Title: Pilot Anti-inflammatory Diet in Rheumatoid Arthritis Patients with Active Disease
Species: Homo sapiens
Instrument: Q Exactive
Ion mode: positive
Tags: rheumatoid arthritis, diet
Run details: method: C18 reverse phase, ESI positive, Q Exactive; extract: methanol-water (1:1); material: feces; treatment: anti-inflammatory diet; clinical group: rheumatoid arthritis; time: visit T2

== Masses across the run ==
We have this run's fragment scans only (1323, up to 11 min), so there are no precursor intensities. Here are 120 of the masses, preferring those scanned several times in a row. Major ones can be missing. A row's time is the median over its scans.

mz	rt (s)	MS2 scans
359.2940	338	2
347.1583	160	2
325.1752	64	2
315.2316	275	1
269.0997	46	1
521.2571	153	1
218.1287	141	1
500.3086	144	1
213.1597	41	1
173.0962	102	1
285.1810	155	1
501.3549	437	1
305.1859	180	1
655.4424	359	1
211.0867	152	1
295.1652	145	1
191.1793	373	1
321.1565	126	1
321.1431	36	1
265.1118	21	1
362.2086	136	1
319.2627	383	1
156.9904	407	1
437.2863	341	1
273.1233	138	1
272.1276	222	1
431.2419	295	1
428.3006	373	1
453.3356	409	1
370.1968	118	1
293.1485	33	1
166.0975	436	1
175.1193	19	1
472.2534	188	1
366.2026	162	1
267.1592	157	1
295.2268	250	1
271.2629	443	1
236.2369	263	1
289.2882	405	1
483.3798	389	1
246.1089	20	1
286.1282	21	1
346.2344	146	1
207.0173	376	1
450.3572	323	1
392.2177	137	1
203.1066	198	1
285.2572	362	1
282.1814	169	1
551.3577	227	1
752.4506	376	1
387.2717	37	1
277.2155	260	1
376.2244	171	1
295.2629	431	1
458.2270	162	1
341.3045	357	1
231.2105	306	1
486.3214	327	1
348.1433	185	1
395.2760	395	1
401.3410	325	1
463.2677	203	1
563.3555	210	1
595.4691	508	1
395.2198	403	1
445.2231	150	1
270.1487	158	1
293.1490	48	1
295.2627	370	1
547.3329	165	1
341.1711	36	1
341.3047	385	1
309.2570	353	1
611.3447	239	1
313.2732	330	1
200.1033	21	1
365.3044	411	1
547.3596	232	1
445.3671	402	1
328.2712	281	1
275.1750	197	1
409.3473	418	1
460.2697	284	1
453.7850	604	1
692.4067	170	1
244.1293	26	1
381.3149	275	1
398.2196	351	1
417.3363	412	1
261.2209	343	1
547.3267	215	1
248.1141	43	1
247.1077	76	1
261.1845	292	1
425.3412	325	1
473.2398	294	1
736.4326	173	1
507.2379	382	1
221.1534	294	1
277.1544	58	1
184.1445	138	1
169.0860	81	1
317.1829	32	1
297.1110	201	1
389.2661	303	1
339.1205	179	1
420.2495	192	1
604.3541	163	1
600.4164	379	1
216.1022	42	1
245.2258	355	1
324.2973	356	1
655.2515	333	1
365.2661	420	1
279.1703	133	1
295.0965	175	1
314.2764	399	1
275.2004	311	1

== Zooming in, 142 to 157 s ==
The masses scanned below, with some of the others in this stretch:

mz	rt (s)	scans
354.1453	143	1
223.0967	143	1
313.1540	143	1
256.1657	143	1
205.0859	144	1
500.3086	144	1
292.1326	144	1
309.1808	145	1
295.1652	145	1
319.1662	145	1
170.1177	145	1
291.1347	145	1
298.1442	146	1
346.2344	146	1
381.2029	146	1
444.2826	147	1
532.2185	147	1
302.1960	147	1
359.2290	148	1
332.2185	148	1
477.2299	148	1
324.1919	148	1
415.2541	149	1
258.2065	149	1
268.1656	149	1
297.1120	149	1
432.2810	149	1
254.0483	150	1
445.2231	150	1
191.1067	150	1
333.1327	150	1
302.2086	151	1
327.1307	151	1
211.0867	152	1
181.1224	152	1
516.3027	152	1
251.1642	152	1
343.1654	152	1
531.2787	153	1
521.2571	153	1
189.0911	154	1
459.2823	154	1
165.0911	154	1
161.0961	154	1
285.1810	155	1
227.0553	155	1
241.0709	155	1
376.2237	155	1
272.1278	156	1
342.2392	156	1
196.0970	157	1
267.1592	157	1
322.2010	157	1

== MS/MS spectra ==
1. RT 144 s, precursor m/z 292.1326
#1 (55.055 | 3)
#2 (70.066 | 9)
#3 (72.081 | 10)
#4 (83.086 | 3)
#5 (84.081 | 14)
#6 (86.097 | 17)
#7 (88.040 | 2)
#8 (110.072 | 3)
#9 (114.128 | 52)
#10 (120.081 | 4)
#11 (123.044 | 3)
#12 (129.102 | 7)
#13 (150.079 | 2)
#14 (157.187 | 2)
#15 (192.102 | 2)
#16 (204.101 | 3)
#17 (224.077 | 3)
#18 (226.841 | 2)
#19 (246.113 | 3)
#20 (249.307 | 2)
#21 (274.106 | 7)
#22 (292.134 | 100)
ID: Ranked ion formulas (unconfirmed): C19H18NO2+, score 0.81; C11H22N3O4S+, score 0.10. The first would be C19H17NO2 as [M+H]+. Assuming C19H18NO2+: peaks explained: 84.081 C5H10N+, 72.081 C4H10N+, 70.066 C4H8N+. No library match.

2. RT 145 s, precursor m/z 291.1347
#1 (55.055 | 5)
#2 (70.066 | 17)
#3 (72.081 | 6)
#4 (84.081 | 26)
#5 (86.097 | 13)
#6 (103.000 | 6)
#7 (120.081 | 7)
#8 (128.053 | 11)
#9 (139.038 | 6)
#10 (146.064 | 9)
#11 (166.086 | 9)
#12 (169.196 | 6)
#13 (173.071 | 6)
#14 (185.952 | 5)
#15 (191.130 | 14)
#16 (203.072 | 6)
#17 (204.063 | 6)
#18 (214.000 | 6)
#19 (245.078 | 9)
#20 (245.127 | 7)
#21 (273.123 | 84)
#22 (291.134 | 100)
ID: Ranked ion formulas (unconfirmed): C15H19N2O4+, score 0.65. The first would be C15H18N2O4 as [M+H]+. Assuming C15H19N2O4+: fragment formulas: 273.123 C15H17N2O3+, 86.097 C5H12N+, 84.081 C5H10N+, 70.066 C4H8N+. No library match.

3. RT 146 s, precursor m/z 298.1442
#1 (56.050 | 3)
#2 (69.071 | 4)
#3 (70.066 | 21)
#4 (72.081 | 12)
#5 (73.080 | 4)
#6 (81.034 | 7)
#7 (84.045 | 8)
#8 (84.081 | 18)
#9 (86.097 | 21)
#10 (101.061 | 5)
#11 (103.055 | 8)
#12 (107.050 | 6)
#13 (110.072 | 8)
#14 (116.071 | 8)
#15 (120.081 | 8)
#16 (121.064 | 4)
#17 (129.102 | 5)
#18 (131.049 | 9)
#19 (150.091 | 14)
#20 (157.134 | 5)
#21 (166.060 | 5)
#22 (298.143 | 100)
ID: Small ions: 150.091 C9H12NO+, 86.097 C5H12N+, 84.081 C5H10N+, 72.081 C4H10N+, 70.066 C4H8N+. Ranked ion formulas (unconfirmed): C18H20NO3+, score 0.45. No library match.

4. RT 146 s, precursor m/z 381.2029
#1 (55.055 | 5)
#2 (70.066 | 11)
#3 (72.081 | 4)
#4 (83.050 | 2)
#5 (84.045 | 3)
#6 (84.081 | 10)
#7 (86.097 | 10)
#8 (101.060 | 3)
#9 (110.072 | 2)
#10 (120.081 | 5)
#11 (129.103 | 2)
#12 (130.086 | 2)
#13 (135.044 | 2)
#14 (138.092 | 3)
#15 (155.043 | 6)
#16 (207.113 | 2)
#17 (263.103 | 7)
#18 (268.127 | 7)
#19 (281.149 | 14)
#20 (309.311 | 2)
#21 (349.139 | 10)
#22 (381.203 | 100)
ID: Small ions: 120.081 C8H10N+, 86.097 C5H12N+, 84.081 C5H10N+, 70.066 C4H8N+, 55.055 C4H7+. Formula: undetermined. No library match.

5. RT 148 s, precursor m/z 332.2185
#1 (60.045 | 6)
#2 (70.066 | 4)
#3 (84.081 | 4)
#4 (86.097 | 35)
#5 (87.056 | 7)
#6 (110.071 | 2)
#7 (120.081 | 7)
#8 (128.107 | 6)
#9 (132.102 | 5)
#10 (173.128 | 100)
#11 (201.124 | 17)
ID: Assigned product ions: 173.128 C8H17N2O2+, 86.097 C5H12N+. Likely formula C15H29N3O5 ([M+H]+, ion C15H30N3O5+). Likely class: Carboxylic acids and derivatives.
Structure candidates for C15H29N3O5 [M+H]+, most likely first: Ser-Ile-Ile, CCC(C)C(NC(=O)C(NC(=O)C(N)CO)C(C)CC)C(=O)O, p=16% | Ser-Ile-Leu, CCC(C)C(NC(=O)C(N)CO)C(=O)NC(CC(C)C)C(=O)O, p=10% | Ser-Leu-Leu, CC(C)CC(NC(=O)C(CC(C)C)NC(=O)C(N)CO)C(=O)O, p=4% | Ser-Leu-Ile, CCC(C)C(NC(=O)C(CC(C)C)NC(=O)C(N)CO)C(=O)O, p=4% | other, p=66%

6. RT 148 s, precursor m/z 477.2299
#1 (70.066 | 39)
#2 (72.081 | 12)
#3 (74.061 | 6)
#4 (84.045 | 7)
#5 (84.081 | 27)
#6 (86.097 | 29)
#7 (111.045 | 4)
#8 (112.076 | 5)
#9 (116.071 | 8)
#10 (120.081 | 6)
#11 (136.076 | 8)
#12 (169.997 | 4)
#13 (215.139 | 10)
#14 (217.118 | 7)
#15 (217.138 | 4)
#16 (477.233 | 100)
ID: Small ions: 116.071 C5H10NO2+, 86.097 C5H12N+, 84.081 C5H10N+, 72.081 C4H10N+, 70.066 C4H8N+. Formula: undetermined. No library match.

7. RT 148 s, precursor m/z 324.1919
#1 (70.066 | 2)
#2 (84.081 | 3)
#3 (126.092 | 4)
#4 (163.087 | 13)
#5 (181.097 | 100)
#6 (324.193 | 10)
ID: Ranked ion formulas (unconfirmed): C16H26N3O4+, score 0.86. The first would be C16H25N3O4 as [M+H]+. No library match.

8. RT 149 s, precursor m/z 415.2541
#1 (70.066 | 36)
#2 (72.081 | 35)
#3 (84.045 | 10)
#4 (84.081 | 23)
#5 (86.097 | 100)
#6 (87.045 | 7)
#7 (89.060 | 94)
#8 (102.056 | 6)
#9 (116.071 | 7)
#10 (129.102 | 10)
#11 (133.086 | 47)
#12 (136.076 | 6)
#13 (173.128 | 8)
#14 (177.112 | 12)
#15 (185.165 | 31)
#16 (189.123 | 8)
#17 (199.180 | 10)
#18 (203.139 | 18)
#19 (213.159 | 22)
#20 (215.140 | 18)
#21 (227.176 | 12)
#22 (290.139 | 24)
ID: Assigned ions: 133.086 C6H13O3+, 89.060 C4H9O2+, 86.097 C5H12N+. Tentative composition C19H35N4O6+.

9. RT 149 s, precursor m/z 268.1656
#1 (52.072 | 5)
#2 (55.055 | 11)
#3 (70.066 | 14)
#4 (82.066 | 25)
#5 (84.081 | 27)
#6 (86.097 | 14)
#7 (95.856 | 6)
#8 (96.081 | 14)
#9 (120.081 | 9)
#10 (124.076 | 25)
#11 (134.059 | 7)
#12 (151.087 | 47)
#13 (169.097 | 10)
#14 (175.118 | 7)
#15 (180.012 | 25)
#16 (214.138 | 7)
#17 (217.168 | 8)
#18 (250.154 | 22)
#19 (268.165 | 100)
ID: Tentative composition C13H22N3O3+.

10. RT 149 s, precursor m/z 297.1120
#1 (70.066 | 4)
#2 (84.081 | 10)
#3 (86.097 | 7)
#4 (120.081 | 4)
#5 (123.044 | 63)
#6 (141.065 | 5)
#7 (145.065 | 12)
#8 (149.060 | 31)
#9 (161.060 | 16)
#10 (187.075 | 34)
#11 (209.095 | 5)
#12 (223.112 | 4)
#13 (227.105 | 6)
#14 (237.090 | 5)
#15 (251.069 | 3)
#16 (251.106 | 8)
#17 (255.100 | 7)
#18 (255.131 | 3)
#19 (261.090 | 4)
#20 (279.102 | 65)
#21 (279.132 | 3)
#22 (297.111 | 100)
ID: Mass differences fit H2O to 279.102. Small ions: 141.065 C6H9N2O2+, 123.044 C7H7O2+, 120.081 C8H10N+, 86.097 C5H12N+, 84.081 C5H10N+. Formula: undetermined. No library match.

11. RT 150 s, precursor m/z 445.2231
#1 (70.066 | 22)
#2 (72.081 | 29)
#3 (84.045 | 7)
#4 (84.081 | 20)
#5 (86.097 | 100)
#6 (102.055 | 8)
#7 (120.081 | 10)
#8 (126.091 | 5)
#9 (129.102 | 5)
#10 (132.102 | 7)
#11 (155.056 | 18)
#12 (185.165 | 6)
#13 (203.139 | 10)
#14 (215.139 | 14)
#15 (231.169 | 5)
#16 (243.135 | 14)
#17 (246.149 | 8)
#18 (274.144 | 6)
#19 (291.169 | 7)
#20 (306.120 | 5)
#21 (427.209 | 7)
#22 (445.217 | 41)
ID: Ranked ion formulas (unconfirmed): C26H29N4O3+, score 0.66. The first would be C26H28N4O3 as [M+H]+. Assuming C26H29N4O3+: fragment formulas: 86.097 C5H12N+, 84.081 C5H10N+, 72.081 C4H10N+, 70.066 C4H8N+. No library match.

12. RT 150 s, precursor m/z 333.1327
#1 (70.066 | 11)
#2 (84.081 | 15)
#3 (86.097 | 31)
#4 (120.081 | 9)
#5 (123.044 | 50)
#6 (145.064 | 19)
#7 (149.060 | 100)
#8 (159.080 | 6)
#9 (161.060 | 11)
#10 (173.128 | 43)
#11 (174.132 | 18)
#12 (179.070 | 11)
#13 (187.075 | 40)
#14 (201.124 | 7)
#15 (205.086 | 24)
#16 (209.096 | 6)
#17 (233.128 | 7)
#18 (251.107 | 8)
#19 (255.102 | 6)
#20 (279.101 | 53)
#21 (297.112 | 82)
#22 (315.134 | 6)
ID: Mass differences fit 2 H2O to 297.112, 3 H2O to 279.101, C6H10O4 to 187.075. Small ions: 123.044 C7H7O2+, 120.081 C8H10N+, 86.097 C5H12N+, 84.081 C5H10N+, 70.066 C4H8N+. Formula: undetermined. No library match.

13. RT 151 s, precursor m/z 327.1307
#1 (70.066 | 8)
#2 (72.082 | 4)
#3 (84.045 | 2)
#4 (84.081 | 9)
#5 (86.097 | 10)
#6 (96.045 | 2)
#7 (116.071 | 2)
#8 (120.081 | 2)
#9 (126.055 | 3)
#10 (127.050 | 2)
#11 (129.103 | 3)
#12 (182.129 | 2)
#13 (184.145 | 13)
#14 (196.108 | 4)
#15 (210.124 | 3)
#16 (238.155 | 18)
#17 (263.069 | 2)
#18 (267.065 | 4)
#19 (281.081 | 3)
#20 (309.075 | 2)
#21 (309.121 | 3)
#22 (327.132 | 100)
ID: Mass differences fit H2O to 309.121. Small ions: 129.103 C6H13N2O+, 86.097 C5H12N+, 84.081 C5H10N+, 72.082 C4H10N+, 70.066 C4H8N+. Formula: undetermined. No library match.

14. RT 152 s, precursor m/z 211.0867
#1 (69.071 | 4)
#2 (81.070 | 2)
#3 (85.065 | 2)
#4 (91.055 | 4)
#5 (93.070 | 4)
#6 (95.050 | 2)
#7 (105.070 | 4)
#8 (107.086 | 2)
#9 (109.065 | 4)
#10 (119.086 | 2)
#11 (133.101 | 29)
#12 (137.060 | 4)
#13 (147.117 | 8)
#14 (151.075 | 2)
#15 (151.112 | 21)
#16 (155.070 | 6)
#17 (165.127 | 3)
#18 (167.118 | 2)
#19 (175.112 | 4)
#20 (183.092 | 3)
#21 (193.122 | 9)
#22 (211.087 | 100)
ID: Mass differences fit CO to 183.092, HCl to 175.112. Small ions: 147.117 C11H15+, 133.101 C10H13+, 93.070 C7H9+, 91.055 C7H7+, 69.071 C5H9+. Formula: undetermined. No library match.

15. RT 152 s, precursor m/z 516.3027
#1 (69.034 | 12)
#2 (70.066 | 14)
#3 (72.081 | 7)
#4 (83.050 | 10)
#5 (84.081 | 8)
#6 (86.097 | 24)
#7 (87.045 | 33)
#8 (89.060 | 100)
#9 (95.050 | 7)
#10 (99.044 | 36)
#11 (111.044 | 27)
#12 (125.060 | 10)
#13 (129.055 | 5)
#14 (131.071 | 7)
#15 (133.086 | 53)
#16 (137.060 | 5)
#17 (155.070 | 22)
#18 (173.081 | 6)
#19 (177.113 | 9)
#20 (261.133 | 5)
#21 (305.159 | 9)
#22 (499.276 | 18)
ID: Tentative composition C22H46NO12+.

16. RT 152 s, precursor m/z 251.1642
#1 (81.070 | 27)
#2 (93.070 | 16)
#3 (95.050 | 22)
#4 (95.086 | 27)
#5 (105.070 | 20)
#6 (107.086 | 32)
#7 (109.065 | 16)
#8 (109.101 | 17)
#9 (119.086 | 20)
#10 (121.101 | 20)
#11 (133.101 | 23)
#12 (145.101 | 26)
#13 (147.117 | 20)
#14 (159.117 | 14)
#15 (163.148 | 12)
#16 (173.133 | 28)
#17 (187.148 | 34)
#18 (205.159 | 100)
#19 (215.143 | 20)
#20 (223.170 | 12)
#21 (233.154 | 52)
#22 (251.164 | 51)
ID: Fragment formulas: 233.154 C15H21O2+, 205.159 C14H21O+, 187.148 C14H19+. Likely formula C15H22O3 ([M+H]+, ion C15H23O3+).

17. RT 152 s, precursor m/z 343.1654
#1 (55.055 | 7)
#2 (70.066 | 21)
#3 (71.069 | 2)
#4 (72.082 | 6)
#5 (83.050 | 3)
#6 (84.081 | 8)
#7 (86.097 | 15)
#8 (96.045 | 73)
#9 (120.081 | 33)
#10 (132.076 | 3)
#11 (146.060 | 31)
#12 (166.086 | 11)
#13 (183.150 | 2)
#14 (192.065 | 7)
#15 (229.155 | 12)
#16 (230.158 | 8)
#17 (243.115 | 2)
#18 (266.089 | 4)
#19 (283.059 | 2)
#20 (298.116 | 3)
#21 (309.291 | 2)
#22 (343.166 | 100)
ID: Ranked ion formulas (unconfirmed): C19H23N2O4+, score 0.53. The first would be C19H22N2O4 as [M+H]+. Assuming C19H23N2O4+: assigned ions: 146.060 C9H8NO+, 120.081 C8H10N+, 96.045 C5H6NO+, 70.066 C4H8N+. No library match.

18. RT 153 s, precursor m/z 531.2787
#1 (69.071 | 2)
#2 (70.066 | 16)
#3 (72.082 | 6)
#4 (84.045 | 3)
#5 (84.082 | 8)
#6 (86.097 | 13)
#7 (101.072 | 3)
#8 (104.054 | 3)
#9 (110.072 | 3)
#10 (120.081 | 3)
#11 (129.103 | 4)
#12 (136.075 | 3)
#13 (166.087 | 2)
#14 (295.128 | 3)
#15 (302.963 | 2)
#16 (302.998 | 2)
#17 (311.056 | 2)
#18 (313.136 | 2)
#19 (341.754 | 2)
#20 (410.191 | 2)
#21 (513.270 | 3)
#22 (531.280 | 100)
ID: Mass differences fit H2O to 513.270. Small ions: 129.103 C6H13N2O+, 120.081 C8H10N+, 86.097 C5H12N+, 84.082 C5H10N+, 70.066 C4H8N+. Formula: undetermined. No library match.

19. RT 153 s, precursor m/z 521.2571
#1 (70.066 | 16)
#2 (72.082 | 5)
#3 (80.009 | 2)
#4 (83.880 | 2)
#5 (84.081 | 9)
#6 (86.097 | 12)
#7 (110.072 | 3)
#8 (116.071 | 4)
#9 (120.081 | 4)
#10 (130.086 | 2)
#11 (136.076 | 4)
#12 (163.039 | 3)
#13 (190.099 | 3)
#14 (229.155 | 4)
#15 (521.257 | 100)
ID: Small ions: 120.081 C8H10N+, 86.097 C5H12N+, 84.081 C5H10N+, 72.082 C4H10N+, 70.066 C4H8N+. Formula: undetermined. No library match.

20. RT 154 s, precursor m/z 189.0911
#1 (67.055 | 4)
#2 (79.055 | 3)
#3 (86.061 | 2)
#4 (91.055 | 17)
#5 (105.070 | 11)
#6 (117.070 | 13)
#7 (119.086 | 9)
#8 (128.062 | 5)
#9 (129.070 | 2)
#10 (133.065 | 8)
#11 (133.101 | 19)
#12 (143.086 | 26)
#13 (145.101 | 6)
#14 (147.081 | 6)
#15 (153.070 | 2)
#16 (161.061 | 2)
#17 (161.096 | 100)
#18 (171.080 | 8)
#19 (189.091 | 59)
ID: Peaks explained: 161.096 C11H13O+, 143.086 C11H11+, 133.101 C10H13+. Composition C12H13O2+; not identified further.
Structure candidates for C12H14O3 [M+H-H2O]+, most likely first: 7-(5-oxocyclopenten-1-yl)hept-5-ynoic acid, O=C(O)CCCC#CCC1=CCCC1=O, p=7% | 9-butylidene-8,10-dioxatricyclo[4.3.1.01,6]dec-4-en-7-one, CCCC=C1OC(=O)C23C=CCCC12O3, p=3% | other, p=90%

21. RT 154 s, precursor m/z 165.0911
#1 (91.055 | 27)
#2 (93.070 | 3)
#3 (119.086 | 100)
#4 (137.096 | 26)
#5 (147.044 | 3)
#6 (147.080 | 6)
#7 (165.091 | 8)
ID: Fragments: 119.086 C9H11+, 91.055 C7H7+. Composition C10H13O2+; not identified further.

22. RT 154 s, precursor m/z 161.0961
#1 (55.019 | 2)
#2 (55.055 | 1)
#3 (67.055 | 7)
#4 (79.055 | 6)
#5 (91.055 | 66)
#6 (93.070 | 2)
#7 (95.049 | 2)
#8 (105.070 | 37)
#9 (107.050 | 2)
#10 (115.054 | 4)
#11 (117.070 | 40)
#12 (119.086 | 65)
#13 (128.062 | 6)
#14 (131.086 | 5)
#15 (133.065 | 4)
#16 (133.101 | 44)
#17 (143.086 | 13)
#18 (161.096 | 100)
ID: Composition C11H13O+; not identified further.

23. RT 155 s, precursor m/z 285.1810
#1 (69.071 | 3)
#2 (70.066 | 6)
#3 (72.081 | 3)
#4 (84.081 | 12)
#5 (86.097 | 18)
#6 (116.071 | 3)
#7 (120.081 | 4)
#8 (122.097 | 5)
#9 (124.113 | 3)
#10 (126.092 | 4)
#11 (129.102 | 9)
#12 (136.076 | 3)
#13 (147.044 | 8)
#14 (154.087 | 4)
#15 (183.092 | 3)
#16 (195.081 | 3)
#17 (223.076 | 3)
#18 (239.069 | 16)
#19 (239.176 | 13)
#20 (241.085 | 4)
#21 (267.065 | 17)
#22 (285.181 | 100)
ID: Mass differences fit CH2O2 to 239.176. Tentative composition C14H25N2O4+. This ion alone may not settle the call.

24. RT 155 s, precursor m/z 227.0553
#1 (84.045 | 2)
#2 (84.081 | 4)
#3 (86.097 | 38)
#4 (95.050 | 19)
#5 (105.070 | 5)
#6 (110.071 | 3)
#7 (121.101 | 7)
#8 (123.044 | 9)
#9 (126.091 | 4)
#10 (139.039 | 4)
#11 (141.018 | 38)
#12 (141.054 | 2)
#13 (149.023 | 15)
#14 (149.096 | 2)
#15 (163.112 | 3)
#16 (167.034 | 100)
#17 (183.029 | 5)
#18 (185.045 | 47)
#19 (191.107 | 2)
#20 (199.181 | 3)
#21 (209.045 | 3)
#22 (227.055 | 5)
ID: Mass differences fit C2H2O to 185.045, C2H4O2 to 167.034. Small ions: 123.044 C7H7O2+, 95.050 C6H7O+. Formula: undetermined. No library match.

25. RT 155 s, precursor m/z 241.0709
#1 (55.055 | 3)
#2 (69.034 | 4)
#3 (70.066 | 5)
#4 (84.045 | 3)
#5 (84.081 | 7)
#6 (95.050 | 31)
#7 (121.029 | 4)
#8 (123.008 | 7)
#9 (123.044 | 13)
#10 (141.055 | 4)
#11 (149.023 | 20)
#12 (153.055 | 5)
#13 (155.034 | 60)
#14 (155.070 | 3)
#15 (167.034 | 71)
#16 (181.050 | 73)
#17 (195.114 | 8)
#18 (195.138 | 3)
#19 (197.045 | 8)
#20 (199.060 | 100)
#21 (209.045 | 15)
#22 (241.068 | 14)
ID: Likely formula C11H12O6 ([M+H]+, ion C11H13O6+).
Structure candidates for C11H12O6 [M+H]+, most likely first: 4-Acetoxy-3,5-dimethoxybenzoic acid, COc1cc(C(=O)O)cc(OC)c1OC(C)=O, p=7% | COC1=CC(=O)C(COC(C)=O)=C(OC)C1=O, p=4% | other, p=89%

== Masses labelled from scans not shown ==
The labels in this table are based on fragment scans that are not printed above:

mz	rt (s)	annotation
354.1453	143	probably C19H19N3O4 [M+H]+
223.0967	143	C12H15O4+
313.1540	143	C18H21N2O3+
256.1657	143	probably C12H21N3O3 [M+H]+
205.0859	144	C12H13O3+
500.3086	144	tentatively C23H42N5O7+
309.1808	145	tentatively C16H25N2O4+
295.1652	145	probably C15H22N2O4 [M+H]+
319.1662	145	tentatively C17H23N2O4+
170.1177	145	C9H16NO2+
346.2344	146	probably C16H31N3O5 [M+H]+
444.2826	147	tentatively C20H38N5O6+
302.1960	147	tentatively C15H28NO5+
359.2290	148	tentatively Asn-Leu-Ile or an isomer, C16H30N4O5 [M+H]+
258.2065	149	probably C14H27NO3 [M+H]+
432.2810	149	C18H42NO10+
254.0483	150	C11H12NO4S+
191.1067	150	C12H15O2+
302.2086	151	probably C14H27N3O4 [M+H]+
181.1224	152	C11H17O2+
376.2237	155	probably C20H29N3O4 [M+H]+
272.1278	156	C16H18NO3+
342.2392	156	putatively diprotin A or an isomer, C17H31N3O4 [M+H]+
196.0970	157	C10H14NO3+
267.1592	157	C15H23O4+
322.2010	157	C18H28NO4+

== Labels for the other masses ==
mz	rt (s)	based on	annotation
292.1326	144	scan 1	unassigned
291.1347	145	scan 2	unassigned
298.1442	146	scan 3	unassigned
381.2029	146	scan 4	unassigned
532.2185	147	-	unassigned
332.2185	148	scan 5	probably C15H29N3O5 [M+H]+
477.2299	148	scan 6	unassigned
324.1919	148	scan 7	unassigned
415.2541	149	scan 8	tentatively C19H35N4O6+
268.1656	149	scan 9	tentatively C13H22N3O3+
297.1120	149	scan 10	unassigned
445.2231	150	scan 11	unassigned
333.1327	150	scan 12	unassigned
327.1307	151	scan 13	unassigned
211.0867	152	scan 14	unassigned
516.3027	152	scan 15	tentatively C22H46NO12+, in a PEG-type series, so probably a contaminant
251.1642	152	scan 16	probably C15H22O3 [M+H]+
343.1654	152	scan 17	unassigned
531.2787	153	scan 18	unassigned
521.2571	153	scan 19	unassigned
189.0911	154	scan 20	C12H13O2+
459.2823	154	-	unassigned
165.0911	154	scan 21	C10H13O2+
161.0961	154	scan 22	C11H13O+
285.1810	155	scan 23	tentatively C14H25N2O4+
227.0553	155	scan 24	unassigned
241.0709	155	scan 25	probably C11H12O6 [M+H]+